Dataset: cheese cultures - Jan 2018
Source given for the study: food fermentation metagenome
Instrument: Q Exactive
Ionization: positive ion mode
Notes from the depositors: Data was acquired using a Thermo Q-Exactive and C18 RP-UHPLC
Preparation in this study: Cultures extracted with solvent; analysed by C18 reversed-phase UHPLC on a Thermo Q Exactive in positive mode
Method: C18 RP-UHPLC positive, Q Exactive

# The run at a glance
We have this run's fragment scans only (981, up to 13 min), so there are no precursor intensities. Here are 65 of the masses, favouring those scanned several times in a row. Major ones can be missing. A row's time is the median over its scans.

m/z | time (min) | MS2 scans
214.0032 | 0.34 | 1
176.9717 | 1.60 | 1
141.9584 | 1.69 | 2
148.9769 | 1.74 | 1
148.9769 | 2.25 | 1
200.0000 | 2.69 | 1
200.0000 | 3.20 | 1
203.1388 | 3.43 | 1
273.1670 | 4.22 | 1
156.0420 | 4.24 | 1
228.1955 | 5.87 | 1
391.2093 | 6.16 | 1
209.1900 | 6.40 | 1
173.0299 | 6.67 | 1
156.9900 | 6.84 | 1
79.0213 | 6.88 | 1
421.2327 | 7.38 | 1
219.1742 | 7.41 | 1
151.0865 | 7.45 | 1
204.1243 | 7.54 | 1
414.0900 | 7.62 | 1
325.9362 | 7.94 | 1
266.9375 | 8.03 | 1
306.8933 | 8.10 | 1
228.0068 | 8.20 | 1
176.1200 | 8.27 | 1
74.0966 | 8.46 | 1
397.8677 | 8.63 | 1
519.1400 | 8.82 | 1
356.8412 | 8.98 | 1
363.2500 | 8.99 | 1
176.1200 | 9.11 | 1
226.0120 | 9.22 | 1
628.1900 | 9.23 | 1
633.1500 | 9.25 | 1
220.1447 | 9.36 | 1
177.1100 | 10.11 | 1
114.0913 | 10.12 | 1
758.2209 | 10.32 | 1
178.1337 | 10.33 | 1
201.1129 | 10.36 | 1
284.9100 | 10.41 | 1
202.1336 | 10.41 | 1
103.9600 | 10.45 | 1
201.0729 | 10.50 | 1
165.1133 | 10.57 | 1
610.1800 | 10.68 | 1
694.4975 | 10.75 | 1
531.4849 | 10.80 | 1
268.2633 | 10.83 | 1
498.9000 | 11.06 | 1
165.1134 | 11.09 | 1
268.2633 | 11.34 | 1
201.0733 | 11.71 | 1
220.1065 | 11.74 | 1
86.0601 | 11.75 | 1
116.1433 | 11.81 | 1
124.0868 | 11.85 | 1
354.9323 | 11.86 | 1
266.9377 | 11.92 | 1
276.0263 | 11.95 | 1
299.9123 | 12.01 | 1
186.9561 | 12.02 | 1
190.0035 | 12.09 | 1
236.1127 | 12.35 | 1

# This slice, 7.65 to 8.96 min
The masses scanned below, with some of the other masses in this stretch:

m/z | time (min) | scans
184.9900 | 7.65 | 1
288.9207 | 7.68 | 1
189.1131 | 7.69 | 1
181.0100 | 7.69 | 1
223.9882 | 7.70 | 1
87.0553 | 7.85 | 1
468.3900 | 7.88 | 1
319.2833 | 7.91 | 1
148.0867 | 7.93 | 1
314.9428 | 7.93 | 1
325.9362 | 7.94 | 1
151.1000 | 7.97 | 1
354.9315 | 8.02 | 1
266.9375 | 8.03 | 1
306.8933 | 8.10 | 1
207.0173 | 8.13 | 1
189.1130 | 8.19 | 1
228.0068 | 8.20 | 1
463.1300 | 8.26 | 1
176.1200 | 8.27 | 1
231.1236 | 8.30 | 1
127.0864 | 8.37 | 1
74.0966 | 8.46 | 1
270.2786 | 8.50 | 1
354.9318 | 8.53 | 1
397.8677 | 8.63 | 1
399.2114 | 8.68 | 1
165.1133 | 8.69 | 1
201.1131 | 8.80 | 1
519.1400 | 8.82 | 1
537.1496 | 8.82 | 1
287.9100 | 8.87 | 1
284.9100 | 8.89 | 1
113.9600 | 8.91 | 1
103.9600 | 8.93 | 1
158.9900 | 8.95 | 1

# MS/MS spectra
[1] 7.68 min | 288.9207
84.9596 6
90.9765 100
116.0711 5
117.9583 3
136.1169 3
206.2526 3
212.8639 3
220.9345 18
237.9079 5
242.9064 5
Reads as inorganic or metal-containing ion.

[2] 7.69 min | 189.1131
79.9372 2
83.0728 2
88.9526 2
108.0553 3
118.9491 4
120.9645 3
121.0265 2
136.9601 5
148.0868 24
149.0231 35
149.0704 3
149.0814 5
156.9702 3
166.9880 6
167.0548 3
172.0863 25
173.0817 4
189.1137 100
Composition C10H13N4+; not identified further.
Annotated peaks: 189.1137 precursor | 173.0817 C9H9N4+ (CH4 lost) | 172.0863 C10H10N3+ (NH3 lost) | 149.0814 C7H9N4+ (C3H4 lost) | 148.0868 C8H10N3+ (C2H3N lost) | 108.0553 C5H6N3+ (C5H7N lost)

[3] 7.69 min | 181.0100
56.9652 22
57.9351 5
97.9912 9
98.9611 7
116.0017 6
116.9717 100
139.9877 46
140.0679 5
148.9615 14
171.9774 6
Reads as inorganic or metal-containing ion.

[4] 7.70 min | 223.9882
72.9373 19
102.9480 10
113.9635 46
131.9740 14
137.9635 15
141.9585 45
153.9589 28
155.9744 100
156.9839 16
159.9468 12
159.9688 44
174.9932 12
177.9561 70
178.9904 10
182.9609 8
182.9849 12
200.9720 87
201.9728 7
Reads as inorganic or metal-containing ion.

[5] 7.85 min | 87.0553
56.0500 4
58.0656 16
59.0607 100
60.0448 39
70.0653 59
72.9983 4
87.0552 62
Likely formula C3H6N2O ([M+H]+, ion C3H7N2O+). Class: Carboxylic acids and derivatives.
Annotated peaks: 87.0552 precursor | 60.0448 C2H6NO+ (HCN lost) | 59.0607 C2H7N2+ (CO lost)
Structure candidates for C3H6N2O [M+H]+, most likely first: 0.31 N-methanimidoyl-N-methylformamide, CN(C=N)C=O | 0.07 3-aminoazetidin-2-one, NC1CNC1=O | 0.05 N-(methyliminomethyl)formamide, CN=CNC=O | 0.57 other

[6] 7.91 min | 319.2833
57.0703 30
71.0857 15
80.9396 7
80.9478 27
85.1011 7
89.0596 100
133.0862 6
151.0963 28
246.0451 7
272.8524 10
[M+H]+ of Triethylene Glycol Monododecyl Ether (C18H38O4); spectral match. CCCCCCCCCCCCOCCOCCOCCO Branching and double-bond position are not determined by this spectrum.
Annotated peaks: 151.0963 C6H15O4+ (C12H24 lost) | 85.1011 C6H13+ | 71.0857 C5H11+ | 57.0703 C4H9+

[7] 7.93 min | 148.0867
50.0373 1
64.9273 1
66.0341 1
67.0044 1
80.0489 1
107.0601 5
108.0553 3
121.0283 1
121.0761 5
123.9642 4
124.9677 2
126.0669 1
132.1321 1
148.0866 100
Composition C8H10N3+; not identified further.
Annotated peaks: 148.0866 precursor | 121.0761 C7H9N2+ (HCN lost) | 108.0553 C5H6N3+ (C3H4 lost) | 107.0601 C6H7N2+ (C2H3N lost) | 80.0489 C5H6N+ (C3H4N2 lost) | 66.0341 C4H4N+ (C4H6N2 lost)

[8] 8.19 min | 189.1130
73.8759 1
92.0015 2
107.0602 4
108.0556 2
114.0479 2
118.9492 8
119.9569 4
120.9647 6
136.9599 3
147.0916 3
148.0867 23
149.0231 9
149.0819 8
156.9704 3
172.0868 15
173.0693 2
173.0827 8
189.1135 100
Composition C10H13N4+; not identified further.
Annotated peaks: 189.1135 precursor | 173.0827 C9H9N4+ (CH4 lost) | 172.0868 C10H10N3+ (NH3 lost) | 149.0819 C7H9N4+ (C3H4 lost) | 148.0867 C8H10N3+ (C2H3N lost) | 147.0916 C9H11N2+ (CH2N2 lost) | 108.0556 C5H6N3+ (C5H7N lost) | 107.0602 C6H7N2+ (C4H6N2 lost)

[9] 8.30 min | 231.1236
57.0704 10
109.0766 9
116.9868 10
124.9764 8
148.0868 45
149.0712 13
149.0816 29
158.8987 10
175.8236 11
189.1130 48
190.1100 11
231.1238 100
Composition C12H15N4O+; not identified further.
Annotated peaks: 231.1238 precursor | 190.1100 C11H14N2O+• | 189.1130 C10H13N4+ (C2H2O lost) | 149.0816 C7H9N4+ (C5H6O lost) | 149.0712 C8H9N2O+ (C4H6N2 lost) | 148.0868 C8H10N3+ (C4H5NO lost) | 109.0766 C6H9N2+ (C6H6N2O lost) | 57.0704 C4H9+ (C8H6N4O lost)

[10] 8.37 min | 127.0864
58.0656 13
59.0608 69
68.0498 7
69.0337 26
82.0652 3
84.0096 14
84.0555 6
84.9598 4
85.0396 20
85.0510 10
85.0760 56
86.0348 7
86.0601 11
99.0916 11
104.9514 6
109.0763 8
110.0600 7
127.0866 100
Composition C6H11N2O+; not identified further.
Annotated peaks: 127.0866 precursor | 110.0600 C6H8NO+ (NH3 lost) | 109.0763 C6H9N2+ (H2O lost) | 99.0916 C5H11N2+ (CO lost) | 86.0601 C4H8NO+ (C2H3N lost) | 85.0760 C4H9N2+ (C2H2O lost) | 85.0396 C3H5N2O+ (C3H6 lost) | 82.0652 C5H8N+ (CH3NO lost) | 69.0337 C4H5O+ (C2H6N2 lost) | 68.0498 C4H6N+ (C2H5NO lost) | 59.0608 C2H7N2+ (C4H4O lost) | 58.0656 C3H8N+ (C3H3NO lost)

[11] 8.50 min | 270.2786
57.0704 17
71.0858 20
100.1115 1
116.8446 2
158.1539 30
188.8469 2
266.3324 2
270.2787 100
Likely formula C17H35NO ([M+H]+, ion C17H36NO+).
Annotated peaks: 270.2787 precursor | 158.1539 C9H20NO+ (C8H16 lost) | 100.1115 C6H14N+ (C11H22O lost) | 71.0858 C5H11+ (C12H25NO lost) | 57.0704 C4H9+
Structure candidates for C17H35NO [M+H]+, most likely first: 0.28 N,N-bis(2-ethylhexyl)formamide, CCCCC(CC)CN(C=O)CC(CC)CCCC | 0.06 N,N-dioctylformamide, CCCCCCCCN(C=O)CCCCCCCC | 0.04 N-octylnonanamide, CCCCCCCCNC(=O)CCCCCCCC | 0.62 other

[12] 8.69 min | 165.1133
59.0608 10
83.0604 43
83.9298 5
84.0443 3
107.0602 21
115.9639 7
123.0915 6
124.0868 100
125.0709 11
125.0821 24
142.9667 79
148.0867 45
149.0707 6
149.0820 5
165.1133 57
Composition C8H13N4+; not identified further.
Annotated peaks: 165.1133 precursor | 149.0820 C7H9N4+ (CH4 lost) | 148.0867 C8H10N3+ (NH3 lost) | 125.0821 C5H9N4+ (C3H4 lost) | 124.0868 C6H10N3+ (C2H3N lost) | 123.0915 C7H11N2+ (CH2N2 lost) | 107.0602 C6H7N2+ (C2H6N2 lost) | 83.0604 C4H7N2+ (C4H6N2 lost) | 59.0608 C2H7N2+ (C6H6N2 lost)

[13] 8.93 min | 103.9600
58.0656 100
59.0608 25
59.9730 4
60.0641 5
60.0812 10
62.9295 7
Formula: undetermined. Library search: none.

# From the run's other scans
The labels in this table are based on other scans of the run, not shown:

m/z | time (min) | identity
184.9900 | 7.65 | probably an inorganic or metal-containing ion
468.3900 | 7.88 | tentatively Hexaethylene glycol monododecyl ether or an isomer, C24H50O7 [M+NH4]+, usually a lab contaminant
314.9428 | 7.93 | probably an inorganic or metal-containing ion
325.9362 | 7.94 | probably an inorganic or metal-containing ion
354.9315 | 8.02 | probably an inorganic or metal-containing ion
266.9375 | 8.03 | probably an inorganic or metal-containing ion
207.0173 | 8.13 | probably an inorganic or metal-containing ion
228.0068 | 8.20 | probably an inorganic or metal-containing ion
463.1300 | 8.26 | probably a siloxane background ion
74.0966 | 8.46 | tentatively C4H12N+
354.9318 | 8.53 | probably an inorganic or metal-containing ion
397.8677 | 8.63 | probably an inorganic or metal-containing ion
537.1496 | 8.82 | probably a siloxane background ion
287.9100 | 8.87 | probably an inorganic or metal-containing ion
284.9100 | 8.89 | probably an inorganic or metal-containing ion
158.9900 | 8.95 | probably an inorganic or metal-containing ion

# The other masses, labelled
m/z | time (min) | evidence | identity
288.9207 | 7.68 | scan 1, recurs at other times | probably an inorganic or metal-containing ion (perhaps background, or a peak's tail)
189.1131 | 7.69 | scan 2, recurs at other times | C10H13N4+ (perhaps background, or a peak's tail)
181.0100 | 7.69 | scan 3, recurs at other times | probably an inorganic or metal-containing ion (perhaps background, or a peak's tail)
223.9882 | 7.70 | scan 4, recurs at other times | probably an inorganic or metal-containing ion (perhaps background, or a peak's tail)
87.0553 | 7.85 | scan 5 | probably C3H6N2O [M+H]+
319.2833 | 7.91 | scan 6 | putatively Triethylene Glycol Monododecyl Ether or an isomer, C18H38O4 [M+H]+, usually a lab contaminant
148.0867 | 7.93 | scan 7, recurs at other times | C8H10N3+ (perhaps background, or a peak's tail)
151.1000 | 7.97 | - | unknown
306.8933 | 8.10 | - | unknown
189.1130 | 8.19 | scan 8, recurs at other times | C10H13N4+ (perhaps background, or a peak's tail)
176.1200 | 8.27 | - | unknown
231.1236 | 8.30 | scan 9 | C12H15N4O+
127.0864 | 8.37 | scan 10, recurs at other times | C6H11N2O+ (perhaps background, or a peak's tail)
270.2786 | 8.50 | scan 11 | probably C17H35NO [M+H]+
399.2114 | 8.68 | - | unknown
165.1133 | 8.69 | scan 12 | C8H13N4+
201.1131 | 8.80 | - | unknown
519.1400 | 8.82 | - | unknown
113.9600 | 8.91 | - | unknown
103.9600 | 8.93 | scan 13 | unknown